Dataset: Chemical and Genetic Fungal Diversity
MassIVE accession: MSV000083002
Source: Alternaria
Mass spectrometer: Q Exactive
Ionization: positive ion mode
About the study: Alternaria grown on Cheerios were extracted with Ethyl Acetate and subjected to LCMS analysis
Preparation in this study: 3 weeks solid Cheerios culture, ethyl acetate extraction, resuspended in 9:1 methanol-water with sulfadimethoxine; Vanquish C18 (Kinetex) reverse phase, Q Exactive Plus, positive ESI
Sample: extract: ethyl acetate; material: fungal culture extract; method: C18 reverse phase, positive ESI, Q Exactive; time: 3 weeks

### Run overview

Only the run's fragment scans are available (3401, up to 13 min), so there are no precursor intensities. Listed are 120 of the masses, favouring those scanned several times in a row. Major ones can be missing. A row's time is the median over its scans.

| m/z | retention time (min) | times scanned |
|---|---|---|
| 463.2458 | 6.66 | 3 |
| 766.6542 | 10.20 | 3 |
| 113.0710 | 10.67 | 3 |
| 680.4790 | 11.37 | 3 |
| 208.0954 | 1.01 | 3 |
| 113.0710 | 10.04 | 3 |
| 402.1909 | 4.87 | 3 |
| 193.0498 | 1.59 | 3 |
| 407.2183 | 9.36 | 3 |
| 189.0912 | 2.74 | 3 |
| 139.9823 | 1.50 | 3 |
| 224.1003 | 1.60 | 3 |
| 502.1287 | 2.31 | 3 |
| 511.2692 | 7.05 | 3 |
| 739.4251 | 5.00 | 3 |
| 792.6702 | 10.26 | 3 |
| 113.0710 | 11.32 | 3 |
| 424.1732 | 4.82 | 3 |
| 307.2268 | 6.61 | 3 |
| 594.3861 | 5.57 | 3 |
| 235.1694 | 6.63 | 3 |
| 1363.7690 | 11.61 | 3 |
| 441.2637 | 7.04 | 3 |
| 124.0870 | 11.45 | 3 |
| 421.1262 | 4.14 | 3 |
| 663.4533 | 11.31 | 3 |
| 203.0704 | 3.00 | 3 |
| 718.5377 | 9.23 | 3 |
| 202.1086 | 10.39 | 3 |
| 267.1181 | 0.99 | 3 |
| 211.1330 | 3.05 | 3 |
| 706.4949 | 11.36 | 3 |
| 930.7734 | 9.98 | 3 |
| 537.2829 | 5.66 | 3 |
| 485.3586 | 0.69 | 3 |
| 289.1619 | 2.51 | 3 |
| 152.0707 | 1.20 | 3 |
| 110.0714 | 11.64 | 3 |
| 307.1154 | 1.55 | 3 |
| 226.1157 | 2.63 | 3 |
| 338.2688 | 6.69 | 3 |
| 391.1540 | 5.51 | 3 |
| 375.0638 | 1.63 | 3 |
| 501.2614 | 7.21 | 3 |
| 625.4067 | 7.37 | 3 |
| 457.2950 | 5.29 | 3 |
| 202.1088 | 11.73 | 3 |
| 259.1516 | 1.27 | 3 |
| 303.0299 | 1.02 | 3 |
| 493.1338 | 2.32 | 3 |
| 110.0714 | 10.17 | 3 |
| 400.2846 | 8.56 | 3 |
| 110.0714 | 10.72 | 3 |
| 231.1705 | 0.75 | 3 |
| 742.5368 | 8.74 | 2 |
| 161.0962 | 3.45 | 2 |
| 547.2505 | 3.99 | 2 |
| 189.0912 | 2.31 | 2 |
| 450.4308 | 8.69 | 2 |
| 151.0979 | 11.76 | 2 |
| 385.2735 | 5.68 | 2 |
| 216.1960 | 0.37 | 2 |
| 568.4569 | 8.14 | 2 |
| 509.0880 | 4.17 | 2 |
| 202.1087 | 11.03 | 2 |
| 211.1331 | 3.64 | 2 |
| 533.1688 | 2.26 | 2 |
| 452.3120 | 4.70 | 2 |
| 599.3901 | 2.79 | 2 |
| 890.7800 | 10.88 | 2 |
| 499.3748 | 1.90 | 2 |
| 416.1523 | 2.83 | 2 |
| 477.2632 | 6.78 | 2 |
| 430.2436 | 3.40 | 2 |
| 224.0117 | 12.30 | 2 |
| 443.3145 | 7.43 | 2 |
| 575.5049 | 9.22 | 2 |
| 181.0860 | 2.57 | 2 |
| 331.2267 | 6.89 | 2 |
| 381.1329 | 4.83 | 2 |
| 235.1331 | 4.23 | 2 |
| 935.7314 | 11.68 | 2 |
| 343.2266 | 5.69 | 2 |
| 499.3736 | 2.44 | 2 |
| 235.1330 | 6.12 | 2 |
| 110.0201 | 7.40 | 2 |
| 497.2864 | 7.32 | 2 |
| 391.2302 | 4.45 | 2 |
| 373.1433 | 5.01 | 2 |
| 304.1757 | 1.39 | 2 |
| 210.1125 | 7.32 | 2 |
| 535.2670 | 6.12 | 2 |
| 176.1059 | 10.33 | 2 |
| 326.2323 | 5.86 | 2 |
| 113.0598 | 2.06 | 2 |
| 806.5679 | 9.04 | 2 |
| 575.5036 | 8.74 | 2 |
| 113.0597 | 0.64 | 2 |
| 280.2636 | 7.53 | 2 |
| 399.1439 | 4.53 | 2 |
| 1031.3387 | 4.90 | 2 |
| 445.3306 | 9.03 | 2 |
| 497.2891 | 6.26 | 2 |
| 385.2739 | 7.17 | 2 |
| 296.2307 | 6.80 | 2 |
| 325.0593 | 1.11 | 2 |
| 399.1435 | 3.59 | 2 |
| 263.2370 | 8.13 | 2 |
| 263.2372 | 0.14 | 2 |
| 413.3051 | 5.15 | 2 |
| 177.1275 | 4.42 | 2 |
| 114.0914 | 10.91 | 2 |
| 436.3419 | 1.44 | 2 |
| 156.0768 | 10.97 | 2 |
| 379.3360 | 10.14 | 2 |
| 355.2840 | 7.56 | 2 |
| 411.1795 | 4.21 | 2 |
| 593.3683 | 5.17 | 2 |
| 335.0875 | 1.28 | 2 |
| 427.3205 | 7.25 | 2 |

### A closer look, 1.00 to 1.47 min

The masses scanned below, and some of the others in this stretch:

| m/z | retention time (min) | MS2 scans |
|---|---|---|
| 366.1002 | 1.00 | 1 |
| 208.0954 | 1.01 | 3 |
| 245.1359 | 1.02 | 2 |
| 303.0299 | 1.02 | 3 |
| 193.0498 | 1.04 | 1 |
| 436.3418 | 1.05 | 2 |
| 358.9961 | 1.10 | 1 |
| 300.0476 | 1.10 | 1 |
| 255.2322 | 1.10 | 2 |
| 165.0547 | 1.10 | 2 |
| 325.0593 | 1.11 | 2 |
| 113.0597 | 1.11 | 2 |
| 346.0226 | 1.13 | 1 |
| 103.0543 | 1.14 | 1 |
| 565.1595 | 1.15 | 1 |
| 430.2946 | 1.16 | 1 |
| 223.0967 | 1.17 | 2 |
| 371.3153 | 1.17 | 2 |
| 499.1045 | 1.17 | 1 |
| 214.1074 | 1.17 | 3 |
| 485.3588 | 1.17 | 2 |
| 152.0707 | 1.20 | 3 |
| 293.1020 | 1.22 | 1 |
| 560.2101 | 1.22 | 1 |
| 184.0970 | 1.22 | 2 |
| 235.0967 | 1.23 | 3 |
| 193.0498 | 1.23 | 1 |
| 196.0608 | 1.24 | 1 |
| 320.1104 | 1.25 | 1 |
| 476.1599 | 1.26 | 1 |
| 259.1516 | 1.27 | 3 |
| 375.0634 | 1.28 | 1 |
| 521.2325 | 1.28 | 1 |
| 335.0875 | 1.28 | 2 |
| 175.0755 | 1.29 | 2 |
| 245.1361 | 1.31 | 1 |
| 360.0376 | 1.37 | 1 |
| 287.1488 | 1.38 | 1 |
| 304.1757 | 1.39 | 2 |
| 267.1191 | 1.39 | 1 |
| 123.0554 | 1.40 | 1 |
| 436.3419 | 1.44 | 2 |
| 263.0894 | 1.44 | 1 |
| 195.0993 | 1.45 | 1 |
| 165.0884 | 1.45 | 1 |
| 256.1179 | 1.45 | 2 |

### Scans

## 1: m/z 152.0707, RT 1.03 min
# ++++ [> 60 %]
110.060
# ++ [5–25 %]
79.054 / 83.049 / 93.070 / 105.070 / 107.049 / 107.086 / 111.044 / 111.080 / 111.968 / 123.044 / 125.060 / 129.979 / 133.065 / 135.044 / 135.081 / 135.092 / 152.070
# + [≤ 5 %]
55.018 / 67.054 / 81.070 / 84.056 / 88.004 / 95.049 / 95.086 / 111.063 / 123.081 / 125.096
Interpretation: C8H10NO2+; most likely C8H9NO2 as [M+H]+. No structure assigned.
Structure candidates for C8H9NO2 [M+H]+, most likely first:
- Acetaminophen, CC(=O)Nc1ccc(O)cc1 (0.26)
- 3-Acetamidophenol, CC(=O)Nc1cccc(O)c1 (0.05)
- 4-(furan-3-yl)pyrrolidin-2-one, O=C1CC(c2ccoc2)CN1 (0.04)
- not listed (0.65)
Peak assignments:
- 67.054 C5H7+ (C3H3NO2 lost)
- 79.054 C6H7+ (C2H3NO2 lost)
- 81.070 C6H9+ (C2HNO2 lost)
- 83.049 C5H7O+ (C3H3NO lost)
- 93.070 C7H9+ (CHNO2 lost)
- 95.049 C6H7O+ (C2H3NO lost)
- 107.049 C7H7O+ (CH3NO lost)
- 110.060 C6H8NO+ (C2H2O lost)
- 111.044 C6H7O2+ (C2H3N lost)
- 123.044 C7H7O2+ (CH3N lost)
- 125.060 C7H9O2+ (HCN lost)
- 135.044 C8H7O2+ (NH3 lost)
- 152.070 C8H10NO2+ precursor

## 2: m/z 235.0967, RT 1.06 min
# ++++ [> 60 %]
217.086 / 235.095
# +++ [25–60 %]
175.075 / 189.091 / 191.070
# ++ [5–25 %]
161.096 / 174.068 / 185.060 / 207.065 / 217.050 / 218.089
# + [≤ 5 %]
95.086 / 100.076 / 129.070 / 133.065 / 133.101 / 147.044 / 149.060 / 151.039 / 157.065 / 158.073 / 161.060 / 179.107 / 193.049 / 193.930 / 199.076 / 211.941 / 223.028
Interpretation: C13H15O4+; most likely C13H14O4 as [M+H]+. No structure assigned.
Peak assignments:
- 147.044 C9H7O2+ (C4H8O2 lost)
- 149.060 C9H9O2+ (C4H6O2 lost)
- 161.096 C11H13O+ (C2H2O3 lost)
- 175.075 C11H11O2+ (C2H4O2 lost)
- 185.060 C12H9O2+
- 189.091 C12H13O2+ (CH2O2 lost)
- 191.070 C11H11O3+ (C2H4O lost)
- 193.049 C10H9O4+ (C3H6 lost)
- 207.065 C11H11O4+ (C2H4 lost)
- 217.086 C13H13O3+ (H2O lost)
- 235.095 C13H15O4+ precursor

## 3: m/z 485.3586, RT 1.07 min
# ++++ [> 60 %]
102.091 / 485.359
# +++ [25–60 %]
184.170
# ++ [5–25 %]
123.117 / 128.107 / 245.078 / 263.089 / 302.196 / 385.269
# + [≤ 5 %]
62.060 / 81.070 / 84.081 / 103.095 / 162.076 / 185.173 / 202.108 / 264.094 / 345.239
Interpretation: C26H49N2O6+; most likely C26H48N2O6 as [M+H]+. No structure assigned.
Structure candidates for C26H48N2O6 [M+H]+, most likely first:
- CC1(C)CC(OC(=O)CCC(=O)OC2CC(C)(C)N(CCO)C(C)(C)C2)CC(C)(C)N1CCO (0.49)
- CCON1C(C)(C)CC(OC(=O)CCC(=O)OC2CC(C)(C)N(OCC)C(C)(C)C2)CC1(C)C (0.05)
- not listed (0.46)
Peak assignments:
- 84.081 C5H10N+
- 102.091 C5H12NO+
- 123.117 C9H15+
- 128.107 C7H14NO+
- 184.170 C11H22NO+
- 202.108 C9H16NO4+
- 302.196 C15H28NO5+ (C11H21NO lost)
- 385.269 C20H37N2O5+ (C6H12O lost)
- 485.359 C26H49N2O6+ precursor

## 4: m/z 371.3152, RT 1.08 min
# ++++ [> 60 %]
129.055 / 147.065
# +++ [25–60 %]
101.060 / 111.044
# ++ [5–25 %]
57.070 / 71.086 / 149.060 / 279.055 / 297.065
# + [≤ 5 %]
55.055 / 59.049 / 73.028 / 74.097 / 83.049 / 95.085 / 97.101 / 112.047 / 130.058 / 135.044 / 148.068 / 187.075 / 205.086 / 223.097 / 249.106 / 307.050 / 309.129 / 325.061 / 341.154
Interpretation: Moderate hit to Di(2-ethylhexyl) adipate, CCCCC(CC)COC(=O)CCCCC(=O)OCC(CC)CCCC; C22H42O4 as [M+H]+. The formula is firmer than the structure. Class: Lipids and lipid-like molecules / Fatty Acyls.
Peak assignments:
- 55.055 C4H7+
- 57.070 C4H9+
- 71.086 C5H11+
- 101.060 C5H9O2+
- 111.044 C6H7O2+
- 129.055 C6H9O3+
- 147.065 C6H11O4+

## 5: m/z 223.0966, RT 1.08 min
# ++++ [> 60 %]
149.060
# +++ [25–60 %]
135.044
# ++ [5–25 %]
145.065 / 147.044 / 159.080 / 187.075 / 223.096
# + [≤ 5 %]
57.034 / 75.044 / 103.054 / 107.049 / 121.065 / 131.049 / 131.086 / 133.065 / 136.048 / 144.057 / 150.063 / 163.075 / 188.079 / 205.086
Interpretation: Ion formula C12H15O4+; adduct and structure open.
Peak assignments:
- 75.044 C3H7O2+ (C9H8O2 lost)
- 135.044 C8H7O2+ (C4H8O2 lost)
- 145.065 C10H9O+ (C2H6O3 lost)
- 147.044 C9H7O2+ (C3H8O2 lost)
- 149.060 C9H9O2+ (C3H6O2 lost)
- 159.080 C11H11O+ (CH2O2 + H2O lost)
- 187.075 C12H11O2+ (2 H2O lost)
- 223.096 C12H15O4+ precursor

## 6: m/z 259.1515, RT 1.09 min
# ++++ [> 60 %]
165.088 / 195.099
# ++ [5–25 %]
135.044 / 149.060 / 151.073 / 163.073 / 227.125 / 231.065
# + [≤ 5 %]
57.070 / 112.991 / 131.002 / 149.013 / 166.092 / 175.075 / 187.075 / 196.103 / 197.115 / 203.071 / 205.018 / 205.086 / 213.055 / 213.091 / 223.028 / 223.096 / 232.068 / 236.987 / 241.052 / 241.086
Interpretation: C9H19N6O3+; most likely C9H18N6O3 as [M+H]+. No structure assigned. This scan alone may not settle the call.
Structure candidates for C9H18N6O3 [M+H]+, most likely first:
- COCNc1nc(N)nc(N(COC)COC)n1 (0.10)
- COCNc1nc(NCOC)nc(NCOC)n1 (0.06)
- CON(C)c1nc(N(C)OC)nc(N(C)OC)n1 (0.04)
- not listed (0.80)
Peak assignments:
- 163.073 C6H7N6+
- 165.088 C6H9N6+
- 195.099 C7H11N6O+
- 227.125 C8H15N6O2+ (CH4O lost)

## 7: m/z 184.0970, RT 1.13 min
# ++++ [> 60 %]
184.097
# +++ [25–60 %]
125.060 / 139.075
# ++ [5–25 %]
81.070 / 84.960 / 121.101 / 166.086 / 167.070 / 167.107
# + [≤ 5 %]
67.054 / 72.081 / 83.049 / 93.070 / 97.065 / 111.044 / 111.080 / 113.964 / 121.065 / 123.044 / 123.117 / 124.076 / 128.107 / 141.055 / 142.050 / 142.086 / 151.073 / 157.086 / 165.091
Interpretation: C9H14NO3+; most likely C9H13NO3 as [M+H]+. No structure assigned.
Structure candidates for C9H13NO3 [M+H]+, most likely first:
- 3-Aipta, CC(=O)C1=C(O)C(C(C)C)NC1=O (0.20)
- not listed (0.80)
Peak assignments:
- 67.054 C5H7+ (C4H7NO3 lost)
- 72.081 C4H10N+ (C5H4O3 lost)
- 81.070 C6H9+ (C3H5NO3 lost)
- 83.049 C5H7O+ (C4H7NO2 lost)
- 93.070 C7H9+ (C2H5NO3 lost)
- 97.065 C6H9O+ (C3H5NO2 lost)
- 111.044 C6H7O2+ (C3H7NO lost)
- 111.080 C7H11O+ (C2H3NO2 lost)
- 121.065 C8H9O+ (CH5NO2 lost)
- 123.044 C7H7O2+ (C2H7NO lost)
- 124.076 C7H10NO+ (C2H4O2 lost)
- 125.060 C7H9O2+ (C2H5NO lost)
- 128.107 C7H14NO+ (C2O2 lost)
- 139.075 C8H11O2+ (CH3NO lost)
- 141.055 C7H9O3+ (C2H5N lost)
- 142.050 C6H8NO3+ (C3H6 lost)
- 142.086 C7H12NO2+ (C2H2O lost)
- 157.086 C8H13O3+ (HCN lost)
- 166.086 C9H12NO2+ (H2O lost)
- 167.070 C9H11O3+ (NH3 lost)
- 184.097 C9H14NO3+ precursor

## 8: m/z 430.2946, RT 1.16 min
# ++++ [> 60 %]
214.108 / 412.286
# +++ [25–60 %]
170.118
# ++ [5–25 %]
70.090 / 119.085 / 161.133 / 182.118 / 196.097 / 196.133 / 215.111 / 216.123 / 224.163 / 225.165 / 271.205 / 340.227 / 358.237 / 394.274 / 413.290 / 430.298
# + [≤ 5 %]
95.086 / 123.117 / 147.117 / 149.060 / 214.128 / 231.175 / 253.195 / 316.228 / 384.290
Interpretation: [M+H]+ of C26H39NO4; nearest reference CCC(C)c1c(O)c(C(=O)C2C3C(C)CC(C)CC3C=CC2C2(C)OC2C)c(O)n1C, or a close isomer.
Peak assignments:
- 95.086 C7H11+
- 119.085 C9H11+
- 147.117 C11H15+
- 161.133 C12H17+
- 170.118 C9H16NO2+
- 182.118 C10H16NO2+
- 196.097 C10H14NO3+
- 196.133 C11H18NO2+
- 214.108 C10H16NO4+
- 225.165 C17H21+
- 231.175 C16H23O+ (C10H17NO3 lost)
- 316.228 C20H30NO2+ (C6H10O2 lost)
- 340.227 C22H30NO2+ (C4H10O2 lost)
- 358.237 C22H32NO3+ (C4H8O lost)
- 384.290 C25H38NO2+ (CH2O2 lost)
- 394.274 C26H36NO2+ (2 H2O lost)
- 412.286 C26H38NO3+ (H2O lost)
- 430.298 C26H40NO4+ precursor

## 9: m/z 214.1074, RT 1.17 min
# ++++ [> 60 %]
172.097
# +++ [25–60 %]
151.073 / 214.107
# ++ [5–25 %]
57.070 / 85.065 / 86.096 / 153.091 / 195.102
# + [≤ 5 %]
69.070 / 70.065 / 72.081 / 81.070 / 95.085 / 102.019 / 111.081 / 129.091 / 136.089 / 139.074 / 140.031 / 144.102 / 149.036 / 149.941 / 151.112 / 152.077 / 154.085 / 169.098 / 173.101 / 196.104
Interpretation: Ion formula C10H16NO4+; adduct and structure open.
Peak assignments:
- 57.070 C4H9+ (C6H7NO4 lost)
- 85.065 C5H9O+ (C5H7NO3 lost)
- 86.096 C5H12N+ (C5H4O4 lost)
- 153.091 C9H13O2+ (CH3NO2 lost)
- 172.097 C8H14NO3+ (C2H2O lost)
- 214.107 C10H16NO4+ precursor

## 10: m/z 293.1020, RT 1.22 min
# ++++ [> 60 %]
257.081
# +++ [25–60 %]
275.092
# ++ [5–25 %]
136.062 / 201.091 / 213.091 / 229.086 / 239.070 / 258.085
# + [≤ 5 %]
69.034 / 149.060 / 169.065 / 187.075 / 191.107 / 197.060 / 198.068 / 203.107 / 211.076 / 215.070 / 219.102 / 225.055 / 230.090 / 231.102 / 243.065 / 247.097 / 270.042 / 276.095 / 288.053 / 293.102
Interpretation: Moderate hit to Altenuene, COc1cc(O)c2c(c1)C1=CC(O)C(O)CC1(C)OC2=O; C15H16O6 as [M+H]+. The formula is firmer than the structure. (Organoheterocyclic compounds / Benzopyrans).
Peak assignments:
- 69.034 C4H5O+
- 169.065 C12H9O+ (C3H8O5 lost)
- 191.107 C12H15O2+ (C3H2O4 lost)
- 197.060 C13H9O2+
- 201.091 C13H13O2+ (C2H4O4 lost)
- 203.107 C13H15O2+ (C2H2O4 lost)
- 211.076 C14H11O2+
- 213.091 C14H13O2+ (CH4O4 lost)
- 215.070 C13H11O3+ (C2H6O3 lost)
- 225.055 C14H9O3+
- 229.086 C14H13O3+ (CH2O2 + H2O lost)
- 231.102 C14H15O3+ (CH2O3 lost)
- 239.070 C15H11O3+ (3 H2O lost)
- 257.081 C15H13O4+ (2 H2O lost)
- 275.092 C15H15O5+ (H2O lost)
- 293.102 C15H17O6+ precursor

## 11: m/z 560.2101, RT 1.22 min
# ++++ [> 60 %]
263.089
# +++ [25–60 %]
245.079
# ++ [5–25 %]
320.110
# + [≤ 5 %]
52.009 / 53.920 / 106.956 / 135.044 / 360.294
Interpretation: Formula candidates: C21H39NO14P+, score 0.58; C26H35NNaO11+, score 0.41. If C21H39NO14P+: peaks explained: 320.110 C9H23NO9P+, 263.089 C7H20O8P+, 245.079 C7H18O7P+, 135.044 C8H7O2+. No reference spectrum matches.

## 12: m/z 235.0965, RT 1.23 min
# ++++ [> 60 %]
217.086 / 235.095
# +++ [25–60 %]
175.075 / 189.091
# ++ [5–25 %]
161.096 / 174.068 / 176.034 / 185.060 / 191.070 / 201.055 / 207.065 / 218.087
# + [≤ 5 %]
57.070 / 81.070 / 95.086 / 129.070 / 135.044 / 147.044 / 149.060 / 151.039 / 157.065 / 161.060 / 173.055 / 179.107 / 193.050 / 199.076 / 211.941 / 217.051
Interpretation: C13H15O4+; most likely C13H14O4 as [M+H]+. No structure assigned.
Peak assignments:
- 149.060 C9H9O2+ (C4H6O2 lost)
- 161.060 C10H9O2+ (C3H6O2 lost)
- 161.096 C11H13O+ (C2H2O3 lost)
- 174.068 C11H10O2+•
- 175.075 C11H11O2+ (C2H4O2 lost)
- 185.060 C12H9O2+
- 189.091 C12H13O2+ (CH2O2 lost)
- 191.070 C11H11O3+ (C2H4O lost)
- 193.050 C10H9O4+ (C3H6 lost)
- 199.076 C13H11O2+ (2 H2O lost)
- 201.055 C12H9O3+
- 207.065 C11H11O4+ (C2H4 lost)
- 217.086 C13H13O3+ (H2O lost)
- 235.095 C13H15O4+ precursor

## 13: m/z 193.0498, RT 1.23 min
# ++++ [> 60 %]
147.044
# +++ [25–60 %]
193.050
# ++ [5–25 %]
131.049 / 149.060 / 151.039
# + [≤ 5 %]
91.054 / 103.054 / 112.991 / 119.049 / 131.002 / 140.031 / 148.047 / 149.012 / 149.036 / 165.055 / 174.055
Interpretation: C10H9O4+; most likely C10H8O4 as [M+H]+. No structure assigned.
Peak assignments:
- 119.049 C8H7O+ (C2H2O3 lost)
- 131.049 C9H7O+ (CH2O3 lost)
- 147.044 C9H7O2+ (CH2O2 lost)
- 149.060 C9H9O2+ (CO2 lost)
- 151.039 C8H7O3+ (C2H2O lost)
- 193.050 C10H9O4+ precursor

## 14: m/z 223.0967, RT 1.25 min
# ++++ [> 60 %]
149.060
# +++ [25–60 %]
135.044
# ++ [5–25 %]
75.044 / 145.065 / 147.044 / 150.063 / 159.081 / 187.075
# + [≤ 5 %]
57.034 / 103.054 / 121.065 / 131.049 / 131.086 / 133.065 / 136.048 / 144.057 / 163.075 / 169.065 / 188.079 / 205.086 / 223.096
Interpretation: Ion formula C12H15O4+; adduct and structure open.
Peak assignments:
- 75.044 C3H7O2+ (C9H8O2 lost)
- 135.044 C8H7O2+ (C4H8O2 lost)
- 145.065 C10H9O+ (C2H6O3 lost)
- 147.044 C9H7O2+ (C3H8O2 lost)
- 149.060 C9H9O2+ (C3H6O2 lost)
- 159.081 C11H11O+ (CH2O2 + H2O lost)
- 187.075 C12H11O2+ (2 H2O lost)
- 205.086 C12H13O3+ (H2O lost)
- 223.096 C12H15O4+ precursor

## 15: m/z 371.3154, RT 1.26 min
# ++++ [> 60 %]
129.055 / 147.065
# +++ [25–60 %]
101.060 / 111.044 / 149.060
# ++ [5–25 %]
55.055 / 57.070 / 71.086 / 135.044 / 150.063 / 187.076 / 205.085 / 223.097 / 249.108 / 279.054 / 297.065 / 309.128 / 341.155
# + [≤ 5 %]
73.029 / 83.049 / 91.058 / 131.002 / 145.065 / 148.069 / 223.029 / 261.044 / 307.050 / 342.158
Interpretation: Tentative: Di(2-ethylhexyl) adipate (C22H42O4, [M+H]+), CCCCC(CC)COC(=O)CCCCC(=O)OCC(CC)CCCC, or a close isomer. Compound class: Lipids and lipid-like molecules > Fatty Acyls.
Peak assignments:
- 55.055 C4H7+
- 57.070 C4H9+
- 71.086 C5H11+
- 101.060 C5H9O2+
- 111.044 C6H7O2+
- 129.055 C6H9O3+
- 147.065 C6H11O4+

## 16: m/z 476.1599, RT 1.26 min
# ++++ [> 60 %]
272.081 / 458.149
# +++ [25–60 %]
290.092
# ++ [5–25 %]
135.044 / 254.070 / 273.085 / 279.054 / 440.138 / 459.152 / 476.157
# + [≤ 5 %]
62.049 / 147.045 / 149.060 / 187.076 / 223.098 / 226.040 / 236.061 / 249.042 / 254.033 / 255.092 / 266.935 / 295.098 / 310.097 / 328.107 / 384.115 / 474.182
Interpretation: Precursor loses H2O to 458.149. No confident formula. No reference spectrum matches.

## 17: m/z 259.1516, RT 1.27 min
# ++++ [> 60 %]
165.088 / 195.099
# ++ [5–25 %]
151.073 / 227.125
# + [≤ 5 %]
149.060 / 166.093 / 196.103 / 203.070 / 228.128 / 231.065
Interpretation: C9H19N6O3+; most likely C9H18N6O3 as [M+H]+. No structure assigned. Likely class: Triazines.
Structure candidates for C9H18N6O3 [M+H]+, most likely first:
- COCNc1nc(NCOC)nc(NCOC)n1 (0.45)
- COCNc1nc(N)nc(N(COC)COC)n1 (0.24)
- not listed (0.31)
Peak assignments:
- 165.088 C6H9N6+
- 195.099 C7H11N6O+
- 227.125 C8H15N6O2+ (CH4O lost)

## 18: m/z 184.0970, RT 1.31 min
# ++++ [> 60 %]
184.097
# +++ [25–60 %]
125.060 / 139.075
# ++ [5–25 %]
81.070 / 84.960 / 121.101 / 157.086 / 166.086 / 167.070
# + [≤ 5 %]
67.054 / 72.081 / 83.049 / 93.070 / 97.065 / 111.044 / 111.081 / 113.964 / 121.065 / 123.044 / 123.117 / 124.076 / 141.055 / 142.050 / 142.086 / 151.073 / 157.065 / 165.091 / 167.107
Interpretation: C9H14NO3+; most likely C9H13NO3 as [M+H]+. No structure assigned.
Structure candidates for C9H13NO3 [M+H]+, most likely first:
- 3-Aipta, CC(=O)C1=C(O)C(C(C)C)NC1=O (0.20)
- not listed (0.80)
Peak assignments:
- 67.054 C5H7+ (C4H7NO3 lost)
- 72.081 C4H10N+ (C5H4O3 lost)
- 81.070 C6H9+ (C3H5NO3 lost)
- 83.049 C5H7O+ (C4H7NO2 lost)
- 93.070 C7H9+ (C2H5NO3 lost)
- 97.065 C6H9O+ (C3H5NO2 lost)
- 111.044 C6H7O2+ (C3H7NO lost)
- 111.081 C7H11O+ (C2H3NO2 lost)
- 121.065 C8H9O+ (CH5NO2 lost)
- 123.044 C7H7O2+ (C2H7NO lost)
- 124.076 C7H10NO+ (C2H4O2 lost)
- 125.060 C7H9O2+ (C2H5NO lost)
- 139.075 C8H11O2+ (CH3NO lost)
- 141.055 C7H9O3+ (C2H5N lost)
- 142.050 C6H8NO3+ (C3H6 lost)
- 142.086 C7H12NO2+ (C2H2O lost)
- 157.086 C8H13O3+ (HCN lost)
- 166.086 C9H12NO2+ (H2O lost)
- 167.070 C9H11O3+ (NH3 lost)
- 184.097 C9H14NO3+ precursor

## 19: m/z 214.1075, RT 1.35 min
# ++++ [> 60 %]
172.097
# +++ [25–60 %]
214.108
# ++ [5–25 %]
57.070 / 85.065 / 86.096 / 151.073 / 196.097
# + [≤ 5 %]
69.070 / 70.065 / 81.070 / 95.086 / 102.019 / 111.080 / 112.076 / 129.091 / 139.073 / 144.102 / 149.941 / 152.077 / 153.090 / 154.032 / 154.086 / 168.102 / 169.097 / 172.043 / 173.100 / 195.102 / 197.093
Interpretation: Ion formula C10H16NO4+; adduct and structure open.
Peak assignments:
- 57.070 C4H9+ (C6H7NO4 lost)
- 70.065 C4H8N+ (C6H8O4 lost)
- 85.065 C5H9O+ (C5H7NO3 lost)
- 86.096 C5H12N+ (C5H4O4 lost)
- 172.097 C8H14NO3+ (C2H2O lost)
- 196.097 C10H14NO3+ (H2O lost)
- 214.108 C10H16NO4+ precursor

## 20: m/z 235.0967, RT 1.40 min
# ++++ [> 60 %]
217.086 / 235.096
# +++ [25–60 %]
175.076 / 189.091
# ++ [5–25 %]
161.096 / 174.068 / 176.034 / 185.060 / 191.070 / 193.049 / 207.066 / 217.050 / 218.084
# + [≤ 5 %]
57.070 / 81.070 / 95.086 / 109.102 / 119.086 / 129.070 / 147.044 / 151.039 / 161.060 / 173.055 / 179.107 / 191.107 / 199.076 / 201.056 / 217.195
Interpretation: C13H15O4+; most likely C13H14O4 as [M+H]+. No structure assigned.
Peak assignments:
- 161.060 C10H9O2+ (C3H6O2 lost)
- 161.096 C11H13O+ (C2H2O3 lost)
- 174.068 C11H10O2+•
- 175.076 C11H11O2+ (C2H4O2 lost)
- 185.060 C12H9O2+
- 189.091 C12H13O2+ (CH2O2 lost)
- 191.070 C11H11O3+ (C2H4O lost)
- 193.049 C10H9O4+ (C3H6 lost)
- 207.066 C11H11O4+ (C2H4 lost)
- 217.086 C13H13O3+ (H2O lost)
- 235.096 C13H15O4+ precursor

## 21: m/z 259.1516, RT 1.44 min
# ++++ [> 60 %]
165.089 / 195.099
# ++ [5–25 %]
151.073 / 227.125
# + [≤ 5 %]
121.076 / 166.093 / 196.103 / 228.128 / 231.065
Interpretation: C9H19N6O3+; most likely C9H18N6O3 as [M+H]+. No structure assigned. Likely class: Triazines.
Structure candidates for C9H18N6O3 [M+H]+, most likely first:
- COCNc1nc(NCOC)nc(NCOC)n1 (0.45)
- COCNc1nc(N)nc(N(COC)COC)n1 (0.24)
- not listed (0.31)
Peak assignments:
- 165.089 C6H9N6+
- 195.099 C7H11N6O+
- 227.125 C8H15N6O2+ (CH4O lost)

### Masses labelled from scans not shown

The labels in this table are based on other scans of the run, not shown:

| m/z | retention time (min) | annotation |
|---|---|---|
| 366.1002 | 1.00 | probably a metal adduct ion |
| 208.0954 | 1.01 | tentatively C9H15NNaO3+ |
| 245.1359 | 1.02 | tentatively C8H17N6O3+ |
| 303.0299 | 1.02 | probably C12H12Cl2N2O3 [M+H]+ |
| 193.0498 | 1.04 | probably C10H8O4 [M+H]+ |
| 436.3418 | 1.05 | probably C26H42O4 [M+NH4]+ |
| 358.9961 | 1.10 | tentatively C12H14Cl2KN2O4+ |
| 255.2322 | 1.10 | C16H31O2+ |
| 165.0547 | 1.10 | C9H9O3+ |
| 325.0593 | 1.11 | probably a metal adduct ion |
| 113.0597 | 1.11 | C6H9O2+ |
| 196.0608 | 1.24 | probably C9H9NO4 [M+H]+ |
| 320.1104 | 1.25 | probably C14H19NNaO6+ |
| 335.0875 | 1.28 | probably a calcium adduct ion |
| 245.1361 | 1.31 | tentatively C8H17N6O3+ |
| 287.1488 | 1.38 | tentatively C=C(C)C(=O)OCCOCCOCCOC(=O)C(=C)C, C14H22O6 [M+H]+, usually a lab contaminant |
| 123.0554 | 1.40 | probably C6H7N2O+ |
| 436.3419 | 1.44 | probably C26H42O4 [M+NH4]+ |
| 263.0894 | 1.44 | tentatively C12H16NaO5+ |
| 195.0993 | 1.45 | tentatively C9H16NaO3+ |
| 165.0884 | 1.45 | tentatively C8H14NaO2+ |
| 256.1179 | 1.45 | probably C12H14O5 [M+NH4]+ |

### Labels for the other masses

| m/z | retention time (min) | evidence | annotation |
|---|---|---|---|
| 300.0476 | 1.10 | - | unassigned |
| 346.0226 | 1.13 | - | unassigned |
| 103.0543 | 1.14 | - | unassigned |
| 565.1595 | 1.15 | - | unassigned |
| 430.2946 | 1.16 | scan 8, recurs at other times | tentatively CCC(C)c1c(O)c(C(=O)C2C3C(C)CC(C)CC3C=CC2C2(C)OC2C)c(O)n1C or an isomer, C26H39NO4 [M+H]+ (perhaps background, or a peak's tail) |
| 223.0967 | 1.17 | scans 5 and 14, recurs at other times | C12H15O4+ (perhaps background, or a peak's tail) |
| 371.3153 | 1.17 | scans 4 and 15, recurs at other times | tentatively Di(2-ethylhexyl) adipate or an isomer, C22H42O4 [M+H]+, usually a lab contaminant (perhaps background, or a peak's tail) |
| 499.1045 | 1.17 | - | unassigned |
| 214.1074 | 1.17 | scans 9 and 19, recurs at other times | C10H16NO4+ (perhaps background, or a peak's tail) |
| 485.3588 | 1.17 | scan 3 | probably C26H48N2O6 [M+H]+ |
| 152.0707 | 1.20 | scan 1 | probably C8H9NO2 [M+H]+ |
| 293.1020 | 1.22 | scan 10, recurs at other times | tentatively Altenuene or an isomer, C15H16O6 [M+H]+ (perhaps background, or a peak's tail) |
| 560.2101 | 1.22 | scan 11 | unassigned |
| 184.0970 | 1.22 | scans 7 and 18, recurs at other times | probably C9H13NO3 [M+H]+ (perhaps background, or a peak's tail) |
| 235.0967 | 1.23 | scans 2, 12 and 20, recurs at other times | probably C13H14O4 [M+H]+ (perhaps background, or a peak's tail) |
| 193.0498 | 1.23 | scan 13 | probably C10H8O4 [M+H]+ |
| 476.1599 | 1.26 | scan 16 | unassigned |
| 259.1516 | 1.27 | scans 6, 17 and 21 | probably C9H18N6O3 [M+H]+ |
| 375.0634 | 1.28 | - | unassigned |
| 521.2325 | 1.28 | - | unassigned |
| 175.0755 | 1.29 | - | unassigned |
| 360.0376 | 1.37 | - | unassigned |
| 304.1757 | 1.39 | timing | probably [M+NH4]+ of the molecule that gives 287.1488 (tentatively C=C(C)C(=O)OCCOCCOCCOC(=O)C(=C)C), usually a lab contaminant |
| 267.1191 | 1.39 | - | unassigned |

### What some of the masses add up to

- At 1.38 min, 2 masses probably come from one molecule, tentatively C=C(C)C(=O)OCCOCCOCCOC(=O)C(=C)C (C14H22O6), usually a lab contaminant: 287.1488 [M+H]+ and 304.1757 [M+NH4]+.